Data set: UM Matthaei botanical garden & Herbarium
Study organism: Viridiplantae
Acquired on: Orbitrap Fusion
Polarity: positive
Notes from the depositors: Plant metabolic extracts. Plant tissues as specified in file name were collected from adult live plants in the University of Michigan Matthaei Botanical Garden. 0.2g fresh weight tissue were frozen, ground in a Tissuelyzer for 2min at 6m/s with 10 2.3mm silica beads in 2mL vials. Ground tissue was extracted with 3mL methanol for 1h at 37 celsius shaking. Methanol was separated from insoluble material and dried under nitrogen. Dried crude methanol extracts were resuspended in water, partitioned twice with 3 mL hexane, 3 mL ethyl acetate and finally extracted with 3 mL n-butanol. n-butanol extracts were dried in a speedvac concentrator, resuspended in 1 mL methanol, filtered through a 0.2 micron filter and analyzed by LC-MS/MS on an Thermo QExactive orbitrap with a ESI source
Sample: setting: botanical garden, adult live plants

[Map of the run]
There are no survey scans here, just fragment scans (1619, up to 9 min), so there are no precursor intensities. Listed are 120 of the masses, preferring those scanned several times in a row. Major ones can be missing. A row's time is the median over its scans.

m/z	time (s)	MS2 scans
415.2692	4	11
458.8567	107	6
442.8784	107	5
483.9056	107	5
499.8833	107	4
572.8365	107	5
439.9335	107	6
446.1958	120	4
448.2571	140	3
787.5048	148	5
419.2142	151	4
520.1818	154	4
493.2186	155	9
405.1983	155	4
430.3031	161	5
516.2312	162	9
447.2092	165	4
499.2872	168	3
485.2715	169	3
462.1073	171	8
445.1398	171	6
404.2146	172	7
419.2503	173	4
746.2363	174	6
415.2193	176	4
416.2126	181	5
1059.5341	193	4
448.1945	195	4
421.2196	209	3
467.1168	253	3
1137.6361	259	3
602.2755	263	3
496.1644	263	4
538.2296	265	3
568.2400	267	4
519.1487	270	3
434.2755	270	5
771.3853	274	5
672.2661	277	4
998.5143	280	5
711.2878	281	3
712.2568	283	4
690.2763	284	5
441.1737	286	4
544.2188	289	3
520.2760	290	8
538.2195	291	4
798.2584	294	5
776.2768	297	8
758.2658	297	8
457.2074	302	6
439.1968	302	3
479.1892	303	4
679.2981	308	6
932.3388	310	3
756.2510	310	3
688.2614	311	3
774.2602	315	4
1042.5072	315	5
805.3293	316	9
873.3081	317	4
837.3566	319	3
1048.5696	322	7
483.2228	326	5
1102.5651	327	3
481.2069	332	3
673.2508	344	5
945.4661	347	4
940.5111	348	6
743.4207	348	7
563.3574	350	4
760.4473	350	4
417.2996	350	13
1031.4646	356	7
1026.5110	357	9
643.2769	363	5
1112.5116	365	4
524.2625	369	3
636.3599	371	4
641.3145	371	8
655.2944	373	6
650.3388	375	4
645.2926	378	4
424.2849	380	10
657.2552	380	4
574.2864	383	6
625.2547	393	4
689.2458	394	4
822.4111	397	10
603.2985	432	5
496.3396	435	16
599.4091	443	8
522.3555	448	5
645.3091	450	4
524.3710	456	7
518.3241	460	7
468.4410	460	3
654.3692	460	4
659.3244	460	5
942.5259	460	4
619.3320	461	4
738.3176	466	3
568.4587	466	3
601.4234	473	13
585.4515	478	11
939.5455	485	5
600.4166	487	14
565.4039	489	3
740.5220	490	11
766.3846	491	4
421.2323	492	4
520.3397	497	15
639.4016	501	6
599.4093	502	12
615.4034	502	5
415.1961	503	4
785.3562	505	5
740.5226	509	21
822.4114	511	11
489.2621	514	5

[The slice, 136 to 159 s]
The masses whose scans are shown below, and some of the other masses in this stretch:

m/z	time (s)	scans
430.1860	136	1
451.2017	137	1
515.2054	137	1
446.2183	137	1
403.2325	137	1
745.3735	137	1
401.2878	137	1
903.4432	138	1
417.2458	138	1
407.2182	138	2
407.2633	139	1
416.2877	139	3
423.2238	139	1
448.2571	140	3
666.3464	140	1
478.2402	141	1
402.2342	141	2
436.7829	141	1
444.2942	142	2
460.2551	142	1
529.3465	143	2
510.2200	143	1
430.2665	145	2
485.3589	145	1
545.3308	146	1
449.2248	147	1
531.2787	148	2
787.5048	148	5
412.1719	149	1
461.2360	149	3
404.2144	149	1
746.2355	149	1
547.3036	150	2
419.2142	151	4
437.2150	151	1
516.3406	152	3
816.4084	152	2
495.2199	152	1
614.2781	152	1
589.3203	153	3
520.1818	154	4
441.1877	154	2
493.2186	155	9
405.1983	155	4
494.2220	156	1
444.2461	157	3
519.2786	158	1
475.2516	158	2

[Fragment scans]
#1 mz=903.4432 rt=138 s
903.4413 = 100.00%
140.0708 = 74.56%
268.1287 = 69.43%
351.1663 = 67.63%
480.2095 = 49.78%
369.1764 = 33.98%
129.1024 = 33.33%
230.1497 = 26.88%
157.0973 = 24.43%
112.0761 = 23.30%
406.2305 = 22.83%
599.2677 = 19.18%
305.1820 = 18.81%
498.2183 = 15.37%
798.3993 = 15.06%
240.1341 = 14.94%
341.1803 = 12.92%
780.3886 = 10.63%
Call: By mass alone: 157.0973 C7H13N2O2+, 140.0708 C7H10NO2+, 129.1024 C6H13N2O+, 112.0761 C6H10NO+.

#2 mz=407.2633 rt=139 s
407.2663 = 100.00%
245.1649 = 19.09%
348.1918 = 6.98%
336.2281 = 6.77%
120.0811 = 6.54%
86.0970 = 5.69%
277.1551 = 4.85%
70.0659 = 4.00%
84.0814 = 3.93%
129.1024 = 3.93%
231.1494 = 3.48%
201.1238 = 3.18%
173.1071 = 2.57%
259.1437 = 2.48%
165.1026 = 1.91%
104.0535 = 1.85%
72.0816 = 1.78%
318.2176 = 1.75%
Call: By mass alone: 173.1071 C11H13N2+, 165.1026 C9H13N2O+, 129.1024 C6H13N2O+, 120.0811 C8H10N+, 86.0970 C5H12N+, 84.0814 C5H10N+, 72.0816 C4H10N+, 70.0659 C4H8N+. Possible markers: 120.0811 (phenylalanine immonium), 86.0970 (leucine or isoleucine immonium), 84.0814 (lysine or pipecolate immonium).

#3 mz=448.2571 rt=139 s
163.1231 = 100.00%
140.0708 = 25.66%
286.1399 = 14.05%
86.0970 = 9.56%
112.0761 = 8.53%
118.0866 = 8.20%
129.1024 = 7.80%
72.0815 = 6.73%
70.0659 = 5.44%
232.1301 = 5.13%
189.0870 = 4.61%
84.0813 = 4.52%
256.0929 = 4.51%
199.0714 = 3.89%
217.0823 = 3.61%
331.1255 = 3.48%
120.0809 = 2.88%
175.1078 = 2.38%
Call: By mass alone: 163.1231 C10H15N2+, 140.0708 C7H10NO2+, 129.1024 C6H13N2O+, 118.0866 C5H12NO2+, 112.0761 C6H10NO+, 86.0970 C5H12N+, 72.0815 C4H10N+, 70.0659 C4H8N+.

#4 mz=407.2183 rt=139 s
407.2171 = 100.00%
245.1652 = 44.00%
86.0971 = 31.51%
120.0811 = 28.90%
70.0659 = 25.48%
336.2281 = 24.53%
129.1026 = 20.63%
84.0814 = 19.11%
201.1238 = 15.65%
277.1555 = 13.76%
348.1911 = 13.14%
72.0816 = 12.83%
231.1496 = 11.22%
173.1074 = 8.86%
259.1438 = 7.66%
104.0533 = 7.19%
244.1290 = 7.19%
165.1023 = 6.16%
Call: Mass differences fit C6H10O5 to 245.1652. By mass alone: 173.1074 C11H13N2+, 165.1023 C9H13N2O+, 129.1026 C6H13N2O+, 120.0811 C8H10N+, 86.0971 C5H12N+, 84.0814 C5H10N+, 72.0816 C4H10N+, 70.0659 C4H8N+. Possible markers: 120.0811 (phenylalanine immonium), 86.0971 (leucine or isoleucine immonium), 84.0814 (lysine or pipecolate immonium). Ranked ion formulas (unconfirmed): C21H31N2O6+ 0.23.

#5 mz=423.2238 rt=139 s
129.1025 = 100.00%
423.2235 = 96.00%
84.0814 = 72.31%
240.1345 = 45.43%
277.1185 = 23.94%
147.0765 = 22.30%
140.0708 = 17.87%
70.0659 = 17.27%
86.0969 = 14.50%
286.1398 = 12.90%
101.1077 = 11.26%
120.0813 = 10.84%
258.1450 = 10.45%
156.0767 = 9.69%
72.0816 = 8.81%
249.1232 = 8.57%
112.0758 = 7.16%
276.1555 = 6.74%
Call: Ranked ion formulas (unconfirmed): C20H31N4O6+ 0.88. If right, neutral C20H30N4O6, [M+H]+. Assuming C20H31N4O6+: assigned ions: 286.1398 C12H20N3O5+, 277.1185 C14H17N2O4+, 276.1555 C11H22N3O5+, 258.1450 C11H20N3O4+, 249.1232 C13H17N2O3+, 240.1345 C11H18N3O3+, 156.0767 C6H10N3O2+, 147.0765 C5H11N2O3+, 140.0708 C7H10NO2+, 129.1025 C6H13N2O+, 120.0813 C8H10N+, 112.0758 C6H10NO+, 101.1077 C5H13N2+, 86.0969 C5H12N+, 84.0814 C5H10N+, 72.0816 C4H10N+, 70.0659 C4H8N+.

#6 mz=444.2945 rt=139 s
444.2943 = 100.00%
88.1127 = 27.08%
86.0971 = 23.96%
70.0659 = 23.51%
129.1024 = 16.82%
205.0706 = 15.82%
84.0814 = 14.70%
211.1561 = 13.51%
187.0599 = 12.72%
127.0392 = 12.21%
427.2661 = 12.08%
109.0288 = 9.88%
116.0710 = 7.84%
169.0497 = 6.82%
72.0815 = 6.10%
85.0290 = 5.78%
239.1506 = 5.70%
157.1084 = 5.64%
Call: By mass alone: 157.1084 C6H13N4O+, 129.1024 C6H13N2O+, 127.0392 C6H7O3+, 116.0710 C5H10NO2+, 109.0288 C6H5O2+, 88.1127 C5H14N+, 86.0971 C5H12N+, 85.0290 C4H5O2+, 84.0814 C5H10N+, 72.0815 C4H10N+, 70.0659 C4H8N+. Possible markers: 86.0971 (leucine or isoleucine immonium), 84.0814 (lysine or pipecolate immonium), 70.0659 (proline immonium). Ranked ion formulas (unconfirmed): C22H39N5NaO3+ 0.08.

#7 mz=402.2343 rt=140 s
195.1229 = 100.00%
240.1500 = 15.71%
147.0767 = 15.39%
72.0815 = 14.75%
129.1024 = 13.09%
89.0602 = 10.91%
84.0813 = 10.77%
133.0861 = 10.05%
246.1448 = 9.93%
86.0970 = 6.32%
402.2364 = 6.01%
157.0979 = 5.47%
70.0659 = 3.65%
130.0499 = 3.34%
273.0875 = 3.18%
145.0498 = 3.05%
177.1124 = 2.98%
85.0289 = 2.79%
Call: Ion formula probably C17H32N5O6+. Confidence 0.51.
Annotated peaks:
- m/z 402.2364 precursor
- m/z 246.1448 C10H20N3O4+ loss of C7H12N2O2
- m/z 240.1500 C15H18N3+
- m/z 195.1229 C8H19O5+
- m/z 157.0979 C7H13N2O2+
- m/z 147.0767 C5H11N2O3+
- m/z 133.0861 C6H13O3+
- m/z 129.1024 C6H13N2O+
- m/z 89.0602 C4H9O2+
- m/z 86.0970 C5H12N+
- m/z 84.0813 C5H10N+
- m/z 72.0815 C4H10N+

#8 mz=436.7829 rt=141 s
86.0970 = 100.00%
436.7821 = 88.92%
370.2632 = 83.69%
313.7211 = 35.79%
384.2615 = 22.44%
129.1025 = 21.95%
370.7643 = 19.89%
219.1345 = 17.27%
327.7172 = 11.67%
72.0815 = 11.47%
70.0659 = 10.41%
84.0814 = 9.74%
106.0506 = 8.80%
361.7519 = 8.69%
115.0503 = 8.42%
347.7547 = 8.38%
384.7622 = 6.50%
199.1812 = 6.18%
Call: By mass alone: 129.1025 C6H13N2O+, 115.0503 C4H7N2O2+, 106.0506 C3H8NO3+, 86.0970 C5H12N+, 84.0814 C5H10N+, 72.0815 C4H10N+, 70.0659 C4H8N+. Possible markers: 86.0970 (leucine or isoleucine immonium).

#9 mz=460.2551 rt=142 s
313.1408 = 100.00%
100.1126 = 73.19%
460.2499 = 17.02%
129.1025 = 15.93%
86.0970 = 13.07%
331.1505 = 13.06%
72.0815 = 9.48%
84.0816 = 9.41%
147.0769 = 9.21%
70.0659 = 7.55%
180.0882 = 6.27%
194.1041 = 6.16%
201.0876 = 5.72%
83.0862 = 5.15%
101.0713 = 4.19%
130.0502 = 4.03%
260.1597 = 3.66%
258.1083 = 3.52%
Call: By mass alone: 147.0769 C5H11N2O3+, 129.1025 C6H13N2O+, 100.1126 C6H14N+, 86.0970 C5H12N+, 84.0816 C5H10N+, 83.0862 C6H11+, 72.0815 C4H10N+, 70.0659 C4H8N+.

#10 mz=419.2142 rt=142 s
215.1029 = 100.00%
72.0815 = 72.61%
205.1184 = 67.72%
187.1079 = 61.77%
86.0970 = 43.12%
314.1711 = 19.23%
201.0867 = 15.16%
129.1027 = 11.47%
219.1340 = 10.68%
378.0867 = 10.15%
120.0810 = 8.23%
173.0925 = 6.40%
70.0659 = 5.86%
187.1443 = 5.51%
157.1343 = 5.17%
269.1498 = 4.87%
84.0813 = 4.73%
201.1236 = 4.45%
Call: Likely formula C17H30N4O8 ([M+H]+, ion C17H31N4O8+). Confidence 0.95. Class: Polypeptides.
Annotated peaks:
- m/z 314.1711 C14H24N3O5+ loss of C3H7NO3
- m/z 269.1498 C13H21N2O4+ loss of C4H10N2O4
- m/z 219.1340 C9H19N2O4+
- m/z 215.1029 C9H15N2O4+
- m/z 205.1184 C8H17N2O4+
- m/z 201.1236 C9H17N2O3+
- m/z 201.0867 C8H13N2O4+
- m/z 187.1443 C9H19N2O2+
- m/z 187.1079 C8H15N2O3+
- m/z 173.0925 C7H13N2O3+
- m/z 157.1343 C8H17N2O+
- m/z 129.1027 C6H13N2O+
- m/z 120.0810 C8H10N+
- m/z 86.0970 C5H12N+
- m/z 84.0813 C5H10N+
- m/z 72.0815 C4H10N+
- m/z 70.0659 C4H8N+

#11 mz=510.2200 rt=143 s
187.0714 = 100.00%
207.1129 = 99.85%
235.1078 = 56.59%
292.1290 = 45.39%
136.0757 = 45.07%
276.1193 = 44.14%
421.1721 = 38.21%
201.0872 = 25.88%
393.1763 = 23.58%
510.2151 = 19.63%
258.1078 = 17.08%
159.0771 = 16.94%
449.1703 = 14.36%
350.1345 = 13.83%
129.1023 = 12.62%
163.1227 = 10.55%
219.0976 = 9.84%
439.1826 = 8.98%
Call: Likely formula C22H31N5O9 ([M+H]+, ion C22H32N5O9+). Confidence 0.73.
Annotated peaks:
- m/z 510.2151 precursor
- m/z 439.1826 C19H27N4O8+ loss of C3H5NO
- m/z 421.1721 C19H25N4O7+ loss of C3H7NO2
- m/z 393.1763 C18H25N4O6+ loss of C4H7NO3
- m/z 350.1345 C16H20N3O6+ loss of C6H12N2O3
- m/z 292.1290 C14H18N3O4+
- m/z 276.1193 C10H18N3O6+
- m/z 258.1078 C10H16N3O5+
- m/z 235.1078 C12H15N2O3+
- m/z 219.0976 C8H15N2O5+
- m/z 207.1129 C11H15N2O2+
- m/z 201.0872 C8H13N2O4+
- m/z 187.0714 C7H11N2O4+
- m/z 163.1227 C10H15N2+
- m/z 159.0771 C6H11N2O3+
- m/z 136.0757 C8H10NO+
- m/z 129.1023 C6H13N2O+

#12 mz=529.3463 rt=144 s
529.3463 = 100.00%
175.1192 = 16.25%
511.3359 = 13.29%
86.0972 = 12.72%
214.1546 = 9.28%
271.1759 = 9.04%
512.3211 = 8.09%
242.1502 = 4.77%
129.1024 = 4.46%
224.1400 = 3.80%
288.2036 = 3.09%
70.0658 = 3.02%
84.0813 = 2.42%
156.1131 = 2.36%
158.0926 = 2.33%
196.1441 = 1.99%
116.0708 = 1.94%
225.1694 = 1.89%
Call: Likely formula C23H44N8O6 ([M+H]+, ion C23H45N8O6+). Confidence 0.93.
Annotated peaks:
- m/z 529.3463 precursor
- m/z 512.3211 C23H42N7O6+ loss of NH3
- m/z 511.3359 C23H43N8O5+ loss of H2O
- m/z 288.2036 C12H26N5O3+
- m/z 242.1502 C11H20N3O3+
- m/z 225.1694 C9H19N7+•
- m/z 224.1400 C11H18N3O2+
- m/z 214.1546 C10H20N3O2+
- m/z 196.1441 C10H18N3O+
- m/z 175.1192 C6H15N4O2+
- m/z 158.0926 C6H12N3O2+
- m/z 156.1131 C7H14N3O+
- m/z 129.1024 C6H13N2O+
- m/z 116.0708 C5H10NO2+
- m/z 86.0972 C5H12N+
- m/z 84.0813 C5H10N+
- m/z 70.0658 C4H8N+

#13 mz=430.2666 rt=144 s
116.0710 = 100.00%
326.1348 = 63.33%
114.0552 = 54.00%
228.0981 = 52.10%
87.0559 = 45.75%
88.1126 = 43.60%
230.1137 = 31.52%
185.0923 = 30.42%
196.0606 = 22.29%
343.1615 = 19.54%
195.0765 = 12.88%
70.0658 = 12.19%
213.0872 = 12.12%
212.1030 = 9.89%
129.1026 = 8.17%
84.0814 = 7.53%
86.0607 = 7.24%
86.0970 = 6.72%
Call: By mass alone: 129.1026 C6H13N2O+, 116.0710 C5H10NO2+, 114.0552 C5H8NO2+, 88.1126 C5H14N+, 87.0559 C3H7N2O+, 86.0970 C5H12N+, 86.0607 C4H8NO+, 84.0814 C5H10N+, 70.0658 C4H8N+.

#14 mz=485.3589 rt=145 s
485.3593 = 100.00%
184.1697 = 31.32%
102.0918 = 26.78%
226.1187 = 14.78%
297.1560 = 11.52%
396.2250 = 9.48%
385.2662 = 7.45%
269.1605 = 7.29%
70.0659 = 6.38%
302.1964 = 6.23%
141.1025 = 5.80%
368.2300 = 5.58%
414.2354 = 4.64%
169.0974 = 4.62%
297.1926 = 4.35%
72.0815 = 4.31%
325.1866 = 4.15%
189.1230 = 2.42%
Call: Likely formula C26H48N2O6 ([M+H]+, ion C26H49N2O6+). Confidence 0.70.
Annotated peaks:
- m/z 485.3593 precursor
- m/z 368.2300 C19H32N2O5+•
- m/z 302.1964 C15H28NO5+ loss of C11H21NO
- m/z 189.1230 C8H17N2O3+
- m/z 184.1697 C11H22NO+
- m/z 169.0974 C8H13N2O2+
- m/z 141.1025 C7H13N2O+
- m/z 102.0918 C5H12NO+
- m/z 72.0815 C4H10N+
- m/z 70.0659 C4H8N+
Possible structures for C26H48N2O6 [M+H]+ (probability):
- CC1(C)CC(OC(=O)CCC(=O)OC2CC(C)(C)N(CCO)C(C)(C)C2)CC(C)(C)N1CCO: 0.19
- CC(O)N1C(C)(C)CC(OC(=O)CCC(=O)OC2CC(C)(C)N(C(C)O)C(C)(C)C2)CC1(C)C: 0.12
- CCON1C(C)(C)CC(OC(=O)CCC(=O)OC2CC(C)(C)N(OCC)C(C)(C)C2)CC1(C)C: 0.11
- not listed: 0.58

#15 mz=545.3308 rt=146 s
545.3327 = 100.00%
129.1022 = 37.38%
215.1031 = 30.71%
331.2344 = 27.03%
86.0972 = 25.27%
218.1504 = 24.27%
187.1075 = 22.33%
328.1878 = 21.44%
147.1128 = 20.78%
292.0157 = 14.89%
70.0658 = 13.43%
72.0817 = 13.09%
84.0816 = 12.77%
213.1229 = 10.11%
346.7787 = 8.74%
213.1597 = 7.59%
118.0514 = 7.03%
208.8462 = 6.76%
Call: By mass alone: 147.1128 C6H15N2O2+, 129.1022 C6H13N2O+, 86.0972 C5H12N+, 84.0816 C5H10N+, 70.0658 C4H8N+. Possible markers: 86.0972 (leucine or isoleucine immonium), 84.0816 (lysine or pipecolate immonium), 70.0658 (proline immonium).

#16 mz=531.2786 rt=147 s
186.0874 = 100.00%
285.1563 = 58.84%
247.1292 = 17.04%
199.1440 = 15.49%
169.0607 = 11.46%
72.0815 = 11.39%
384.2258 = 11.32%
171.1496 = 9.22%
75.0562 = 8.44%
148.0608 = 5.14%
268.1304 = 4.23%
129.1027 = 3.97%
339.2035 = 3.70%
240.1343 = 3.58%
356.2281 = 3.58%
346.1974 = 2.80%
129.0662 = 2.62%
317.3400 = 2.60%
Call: By mass alone: 171.1496 C9H19N2O+, 169.0607 C7H9N2O3+, 148.0608 C5H10NO4+, 72.0815 C4H10N+.

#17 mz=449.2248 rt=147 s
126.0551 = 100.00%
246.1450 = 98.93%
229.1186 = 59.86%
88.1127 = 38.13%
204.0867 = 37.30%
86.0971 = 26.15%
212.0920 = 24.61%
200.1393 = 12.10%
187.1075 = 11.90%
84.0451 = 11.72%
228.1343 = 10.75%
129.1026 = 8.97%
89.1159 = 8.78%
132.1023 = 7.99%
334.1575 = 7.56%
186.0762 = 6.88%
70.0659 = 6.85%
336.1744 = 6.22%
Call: Likely formula C18H32N4O9 ([M+H]+, ion C18H33N4O9+). Confidence 0.95.
Annotated peaks:
- m/z 246.1450 C10H20N3O4+
- m/z 229.1186 C10H17N2O4+
- m/z 228.1343 C10H18N3O3+
- m/z 212.0920 C10H14NO4+
- m/z 204.0867 C8H14NO5+
- m/z 200.1393 C9H18N3O2+
- m/z 187.1075 C8H15N2O3+
- m/z 186.0762 C8H12NO4+
- m/z 132.1023 C6H14NO2+
- m/z 129.1026 C6H13N2O+
- m/z 126.0551 C6H8NO2+
- m/z 88.1127 C5H14N+
- m/z 86.0971 C5H12N+
- m/z 84.0451 C4H6NO+
- m/z 70.0659 C4H8N+
Possible structures for C18H32N4O9 [M+H]+ (probability):
- CC(=O)NC1C(NC(=O)CC(N)C(=O)NC(CC(C)C)C(=O)O)OC(CO)C(O)C1O (in silico): 0.10
- CCC(C)C(NC(=O)C(N)CC(=O)NC1OC(CO)C(O)C(O)C1NC(C)=O)C(=O)O (in silico): 0.03
- not listed: 0.87

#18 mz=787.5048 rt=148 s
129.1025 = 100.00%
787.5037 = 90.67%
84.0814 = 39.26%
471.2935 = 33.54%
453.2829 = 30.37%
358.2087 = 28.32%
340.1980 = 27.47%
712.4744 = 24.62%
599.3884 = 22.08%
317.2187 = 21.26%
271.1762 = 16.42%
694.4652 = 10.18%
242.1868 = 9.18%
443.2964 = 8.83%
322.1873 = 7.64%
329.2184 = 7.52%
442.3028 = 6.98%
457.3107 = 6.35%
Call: Mass differences fit C2H5NO2 to 712.4744. By mass alone: 129.1025 C6H13N2O+, 84.0814 C5H10N+. Possible markers: 84.0814 (lysine or pipecolate immonium).

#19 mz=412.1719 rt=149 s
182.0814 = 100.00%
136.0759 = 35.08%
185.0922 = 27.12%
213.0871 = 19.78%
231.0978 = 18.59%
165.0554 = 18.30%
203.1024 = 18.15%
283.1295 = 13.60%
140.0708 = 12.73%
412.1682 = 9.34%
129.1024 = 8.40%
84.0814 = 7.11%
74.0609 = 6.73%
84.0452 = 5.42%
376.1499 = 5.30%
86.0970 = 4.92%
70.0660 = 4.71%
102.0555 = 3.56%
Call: Likely formula C18H25N3O8 ([M+H]+, ion C18H26N3O8+). Confidence 0.99.
Annotated peaks:
- m/z 412.1682 precursor
- m/z 376.1499 C18H22N3O6+ loss of 2 H2O
- m/z 283.1295 C13H19N2O5+ loss of C5H7NO3
- m/z 231.0978 C9H15N2O5+ loss of C9H11NO3
- m/z 213.0871 C9H13N2O4+ loss of C9H13NO4
- m/z 203.1024 C8H15N2O4+
- m/z 185.0922 C8H13N2O3+
- m/z 182.0814 C9H12NO3+
- m/z 165.0554 C9H9O3+
- m/z 140.0708 C7H10NO2+
- m/z 136.0759 C8H10NO+
- m/z 129.1024 C6H13N2O+
- m/z 86.0970 C5H12N+
- m/z 84.0814 C5H10N+
- m/z 84.0452 C4H6NO+
- m/z 74.0609 C3H8NO+
- m/z 70.0660 C4H8N+
Possible structures for C18H25N3O8 [M+H]+ (probability):
- Glu-Thr-Tyr, CC(O)C(NC(=O)C(N)CCC(=O)O)C(=O)NC(Cc1ccc(O)cc1)C(=O)O: 0.48
- not listed: 0.52

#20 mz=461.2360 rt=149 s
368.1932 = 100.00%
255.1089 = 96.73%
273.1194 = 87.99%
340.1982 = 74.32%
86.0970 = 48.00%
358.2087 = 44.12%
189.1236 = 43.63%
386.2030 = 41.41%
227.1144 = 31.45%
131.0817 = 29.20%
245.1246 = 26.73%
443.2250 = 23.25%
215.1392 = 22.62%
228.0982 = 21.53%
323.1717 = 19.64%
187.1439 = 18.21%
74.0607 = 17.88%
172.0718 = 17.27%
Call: Mass differences fit H2O to 443.2250. Ranked ion formulas (unconfirmed): C18H33N6O8+ 0.56. If right, neutral C18H32N6O8, [M+H]+. Assuming C18H33N6O8+: fragment formulas: 443.2250 C18H31N6O7+, 386.2030 C16H28N5O6+, 368.1932 C16H26N5O5+, 358.2087 C15H28N5O5+, 273.1194 C10H17N4O5+, 245.1246 C9H17N4O4+, 228.0982 C9H14N3O4+, 227.1144 C9H15N4O3+, 215.1392 C10H19N2O3+, 189.1236 C8H17N2O3+, 187.1439 C9H19N2O2+, 172.0718 C6H10N3O3+, 131.0817 C5H11N2O2+, 86.0970 C5H12N+, 74.0607 C3H8NO+.

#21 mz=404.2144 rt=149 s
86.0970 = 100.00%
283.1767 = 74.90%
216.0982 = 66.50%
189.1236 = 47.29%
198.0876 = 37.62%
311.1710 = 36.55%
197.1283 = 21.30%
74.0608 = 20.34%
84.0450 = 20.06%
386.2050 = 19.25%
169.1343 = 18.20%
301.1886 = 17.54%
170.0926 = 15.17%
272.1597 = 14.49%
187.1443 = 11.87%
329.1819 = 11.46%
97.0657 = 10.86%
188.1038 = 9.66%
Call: Likely formula C16H29N5O7 ([M+H]+, ion C16H30N5O7+). Confidence 0.98. Class: Polypeptides.
Annotated peaks:
- m/z 386.2050 C16H28N5O6+ loss of H2O
- m/z 329.1819 C14H25N4O5+ loss of C2H5NO2
- m/z 311.1710 C14H23N4O4+ loss of C2H7NO3
- m/z 216.0982 C8H14N3O4+ loss of C8H16N2O3
- m/z 198.0876 C8H12N3O3+
- m/z 197.1283 C10H17N2O2+
- m/z 189.1236 C8H17N2O3+
- m/z 188.1038 C7H14N3O3+
- m/z 187.1443 C9H19N2O2+
- m/z 170.0926 C7H12N3O2+
- m/z 169.1343 C9H17N2O+
- m/z 97.0657 C6H9O+
- m/z 86.0970 C5H12N+
- m/z 84.0450 C4H6NO+
- m/z 74.0608 C3H8NO+
Possible structures for C16H29N5O7 [M+H]+ (probability):
- CC(C)CC(NC(=O)C(NC(=O)CNC(=O)CN)C(C)O)C(=O)NCC(=O)O (in silico): 0.13
- CCC(C)C(NC(=O)C(NC(=O)C(N)CC(N)=O)C(C)O)C(=O)NCC(=O)O (in silico): 0.04
- CC(C)CC(NC(=O)C(NC(=O)C(N)CC(N)=O)C(C)O)C(=O)NCC(=O)O (in silico): 0.03
- not listed: 0.80

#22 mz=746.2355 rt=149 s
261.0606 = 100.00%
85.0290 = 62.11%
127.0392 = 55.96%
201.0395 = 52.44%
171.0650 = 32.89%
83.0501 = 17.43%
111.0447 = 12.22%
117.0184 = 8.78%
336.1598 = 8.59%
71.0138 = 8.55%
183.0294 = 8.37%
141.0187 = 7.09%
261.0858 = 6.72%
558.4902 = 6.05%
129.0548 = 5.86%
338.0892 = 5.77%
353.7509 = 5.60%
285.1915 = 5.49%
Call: Likely formula C28H40O22 ([M+NH4]+, ion C28H44NO22+). Confidence 0.83.
Annotated peaks:
- m/z 336.1598 C21H22NO3+
- m/z 261.0606 C10H13O8+
- m/z 201.0395 C8H9O6+
- m/z 183.0294 C8H7O5+
- m/z 171.0650 C8H11O4+
- m/z 141.0187 C6H5O4+
- m/z 129.0548 C6H9O3+
- m/z 127.0392 C6H7O3+
- m/z 117.0184 C4H5O4+
- m/z 111.0447 C6H7O2+
- m/z 85.0290 C4H5O2+
- m/z 83.0501 C5H7O+
- m/z 71.0138 C3H3O2+

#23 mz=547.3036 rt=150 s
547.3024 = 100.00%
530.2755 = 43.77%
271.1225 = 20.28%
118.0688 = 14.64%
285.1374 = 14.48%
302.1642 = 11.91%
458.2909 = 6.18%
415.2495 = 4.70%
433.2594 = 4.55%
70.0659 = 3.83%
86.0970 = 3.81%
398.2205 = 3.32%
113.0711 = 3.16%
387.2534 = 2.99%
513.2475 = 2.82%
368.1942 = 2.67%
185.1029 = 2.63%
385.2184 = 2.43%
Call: By mass alone: 113.0711 C5H9N2O+, 86.0970 C5H12N+, 70.0659 C4H8N+.

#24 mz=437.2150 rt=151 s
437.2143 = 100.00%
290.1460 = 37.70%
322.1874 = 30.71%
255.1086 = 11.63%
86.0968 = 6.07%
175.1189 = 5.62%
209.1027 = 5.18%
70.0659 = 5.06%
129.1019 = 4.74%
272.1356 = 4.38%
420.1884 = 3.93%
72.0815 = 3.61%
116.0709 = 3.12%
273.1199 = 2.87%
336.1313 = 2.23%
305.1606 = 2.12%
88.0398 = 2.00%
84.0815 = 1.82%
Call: Tentatively Asp-Arg-Phe, NC(N)=NCCCC(NC(=O)C(N)CC(=O)O)C(=O)NC(Cc1ccccc1)C(=O)O or a related isomer (C19H28N6O6, [M+H]+). Confidence 0.56. Class: Polypeptides.
Annotated peaks:
- m/z 437.2143 precursor
- m/z 420.1884 C19H26N5O6+ loss of NH3
- m/z 336.1313 C14H18N5O5+ loss of C5H11NO
- m/z 322.1874 C15H24N5O3+ loss of C4H5NO3
- m/z 305.1606 C15H21N4O3+ loss of C4H8N2O3
- m/z 290.1460 C10H20N5O5+ loss of C9H9NO
- m/z 273.1199 C10H17N4O5+ loss of C9H12N2O
- m/z 272.1356 C10H18N5O4+ loss of C9H11NO2
- m/z 255.1086 C10H15N4O4+ loss of C9H14N2O2
- m/z 175.1189 C6H15N4O2+
- m/z 129.1019 C6H13N2O+
- m/z 116.0709 C5H10NO2+
- m/z 88.0398 C3H6NO2+
- m/z 86.0968 C5H12N+
- m/z 84.0815 C5H10N+
- m/z 72.0815 C4H10N+
- m/z 70.0659 C4H8N+

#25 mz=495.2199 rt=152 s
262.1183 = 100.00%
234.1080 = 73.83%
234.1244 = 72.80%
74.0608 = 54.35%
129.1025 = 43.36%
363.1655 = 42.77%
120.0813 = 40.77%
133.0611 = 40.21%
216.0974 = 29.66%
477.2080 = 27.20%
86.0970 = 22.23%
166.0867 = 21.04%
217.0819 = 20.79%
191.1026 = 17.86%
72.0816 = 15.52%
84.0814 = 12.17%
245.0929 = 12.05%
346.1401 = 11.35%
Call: Likely formula C21H30N6O8 ([M+H]+, ion C21H31N6O8+). Confidence 0.98. Class: Polypeptides.
Annotated peaks:
- m/z 477.2080 C21H29N6O7+ loss of H2O
- m/z 363.1655 C17H23N4O5+ loss of C4H8N2O3
- m/z 346.1401 C17H20N3O5+ loss of C4H11N3O3
- m/z 262.1183 C13H16N3O3+
- m/z 245.0929 C13H13N2O3+
- m/z 234.1244 C12H16N3O2+
- m/z 234.1080 C8H16N3O5+
- m/z 217.0819 C8H13N2O5+
- m/z 216.0974 C8H14N3O4+
- m/z 191.1026 C7H15N2O4+
- m/z 166.0867 C9H12NO2+
- m/z 133.0611 C4H9N2O3+
- m/z 129.1025 C6H13N2O+
- m/z 120.0813 C8H10N+
- m/z 86.0970 C5H12N+
- m/z 84.0814 C5H10N+
- m/z 74.0608 C3H8NO+
- m/z 72.0816 C4H10N+
Possible structures for C21H30N6O8 [M+H]+ (probability):
- CC(O)C(NC(=O)C(Cc1ccccc1)NC(=O)C(N)CC(N)=O)C(=O)NC(CC(N)=O)C(=O)O (in silico): 0.21
- not listed: 0.79

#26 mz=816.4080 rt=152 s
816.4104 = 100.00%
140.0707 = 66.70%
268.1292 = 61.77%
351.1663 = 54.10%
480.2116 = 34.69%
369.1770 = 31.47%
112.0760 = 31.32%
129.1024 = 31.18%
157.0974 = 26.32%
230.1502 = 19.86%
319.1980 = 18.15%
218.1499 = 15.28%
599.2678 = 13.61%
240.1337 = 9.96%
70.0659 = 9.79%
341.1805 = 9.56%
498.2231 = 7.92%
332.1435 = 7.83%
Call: By mass alone: 157.0974 C7H13N2O2+, 140.0707 C7H10NO2+, 129.1024 C6H13N2O+, 112.0760 C6H10NO+, 70.0659 C4H8N+.

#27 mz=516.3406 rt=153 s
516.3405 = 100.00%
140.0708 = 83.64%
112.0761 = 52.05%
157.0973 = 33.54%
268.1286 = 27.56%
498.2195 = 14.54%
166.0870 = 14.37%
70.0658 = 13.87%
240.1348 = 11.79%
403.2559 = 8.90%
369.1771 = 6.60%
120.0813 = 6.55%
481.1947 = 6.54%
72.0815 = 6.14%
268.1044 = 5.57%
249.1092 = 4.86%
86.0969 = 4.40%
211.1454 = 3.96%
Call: By mass alone: 166.0870 C9H12NO2+, 157.0973 C7H13N2O2+, 140.0708 C7H10NO2+, 120.0813 C8H10N+, 112.0761 C6H10NO+, 86.0969 C5H12N+, 72.0815 C4H10N+, 70.0658 C4H8N+. Possible markers: 70.0658 (proline immonium).

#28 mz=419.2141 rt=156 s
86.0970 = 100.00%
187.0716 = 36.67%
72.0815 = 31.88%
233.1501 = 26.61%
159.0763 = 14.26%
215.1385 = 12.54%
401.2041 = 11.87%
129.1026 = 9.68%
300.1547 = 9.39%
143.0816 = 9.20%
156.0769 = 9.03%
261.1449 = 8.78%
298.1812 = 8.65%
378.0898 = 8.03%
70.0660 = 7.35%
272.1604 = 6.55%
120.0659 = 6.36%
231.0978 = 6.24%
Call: Likely formula C17H30N4O8 ([M+H]+, ion C17H31N4O8+). Confidence 0.99.
Annotated peaks:
- m/z 401.2041 C17H29N4O7+ loss of H2O
- m/z 300.1547 C13H22N3O5+ loss of C4H9NO3
- m/z 272.1604 C12H22N3O4+ loss of C5H9NO4
- m/z 261.1449 C11H21N2O5+ loss of C6H10N2O3
- m/z 233.1501 C10H21N2O4+ loss of C7H10N2O4
- m/z 231.0978 C9H15N2O5+ loss of C8H16N2O3
- m/z 215.1385 C10H19N2O3+
- m/z 187.0716 C7H11N2O4+
- m/z 159.0763 C6H11N2O3+
- m/z 156.0769 C6H10N3O2+
- m/z 143.0816 C6H11N2O2+
- m/z 129.1026 C6H13N2O+
- m/z 120.0659 C4H10NO3+
- m/z 86.0970 C5H12N+
- m/z 72.0815 C4H10N+
- m/z 70.0660 C4H8N+

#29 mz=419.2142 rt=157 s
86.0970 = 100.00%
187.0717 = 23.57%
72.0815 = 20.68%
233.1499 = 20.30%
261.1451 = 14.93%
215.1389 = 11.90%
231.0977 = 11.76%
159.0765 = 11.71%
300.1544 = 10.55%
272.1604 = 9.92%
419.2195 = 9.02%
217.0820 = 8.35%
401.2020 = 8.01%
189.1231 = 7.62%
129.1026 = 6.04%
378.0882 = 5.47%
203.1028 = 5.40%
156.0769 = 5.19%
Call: Likely formula C17H30N4O8 ([M+H]+, ion C17H31N4O8+). Confidence 0.99. Class: Polypeptides.
Annotated peaks:
- m/z 401.2020 C17H29N4O7+ loss of H2O
- m/z 272.1604 C12H22N3O4+ loss of C5H9NO4
- m/z 261.1451 C11H21N2O5+ loss of C6H10N2O3
- m/z 233.1499 C10H21N2O4+ loss of C7H10N2O4
- m/z 231.0977 C9H15N2O5+ loss of C8H16N2O3
- m/z 217.0820 C8H13N2O5+
- m/z 215.1389 C10H19N2O3+
- m/z 203.1028 C8H15N2O4+
- m/z 189.1231 C8H17N2O3+
- m/z 187.0717 C7H11N2O4+
- m/z 159.0765 C6H11N2O3+
- m/z 156.0769 C6H10N3O2+
- m/z 129.1026 C6H13N2O+
- m/z 86.0970 C5H12N+
- m/z 72.0815 C4H10N+

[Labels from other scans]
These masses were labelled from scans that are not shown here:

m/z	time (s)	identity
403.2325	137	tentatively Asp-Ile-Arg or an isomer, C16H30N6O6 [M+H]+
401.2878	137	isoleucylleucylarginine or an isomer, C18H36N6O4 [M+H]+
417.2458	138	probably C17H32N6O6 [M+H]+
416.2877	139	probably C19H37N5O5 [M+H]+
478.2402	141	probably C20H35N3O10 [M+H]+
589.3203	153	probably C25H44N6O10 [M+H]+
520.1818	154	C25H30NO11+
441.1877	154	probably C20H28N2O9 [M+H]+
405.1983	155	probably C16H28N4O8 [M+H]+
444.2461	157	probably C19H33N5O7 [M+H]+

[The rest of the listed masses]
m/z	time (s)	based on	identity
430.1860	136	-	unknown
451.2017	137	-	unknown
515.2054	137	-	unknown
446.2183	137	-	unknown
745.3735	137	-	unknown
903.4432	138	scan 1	unknown
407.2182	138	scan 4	unknown
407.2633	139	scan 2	unknown
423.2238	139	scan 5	unknown
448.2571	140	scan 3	unknown
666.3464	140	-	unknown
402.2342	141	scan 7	tentatively C17H32N5O6+
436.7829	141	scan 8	unknown
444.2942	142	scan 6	unknown
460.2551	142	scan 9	unknown
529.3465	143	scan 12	probably C23H44N8O6 [M+H]+
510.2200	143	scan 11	probably C22H31N5O9 [M+H]+
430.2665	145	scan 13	unknown
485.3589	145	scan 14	probably C26H48N2O6 [M+H]+
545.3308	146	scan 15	unknown
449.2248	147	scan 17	probably C18H32N4O9 [M+H]+
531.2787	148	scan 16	unknown
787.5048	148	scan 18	unknown
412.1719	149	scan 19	probably C18H25N3O8 [M+H]+
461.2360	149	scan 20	unknown
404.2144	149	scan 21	probably C16H29N5O7 [M+H]+
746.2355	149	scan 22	probably C28H40O22 [M+NH4]+
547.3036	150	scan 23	unknown
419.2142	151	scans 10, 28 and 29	probably C17H30N4O8 [M+H]+
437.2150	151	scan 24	tentatively Asp-Arg-Phe or an isomer, C19H28N6O6 [M+H]+
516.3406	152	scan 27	unknown
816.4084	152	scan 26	unknown
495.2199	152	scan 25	probably C21H30N6O8 [M+H]+
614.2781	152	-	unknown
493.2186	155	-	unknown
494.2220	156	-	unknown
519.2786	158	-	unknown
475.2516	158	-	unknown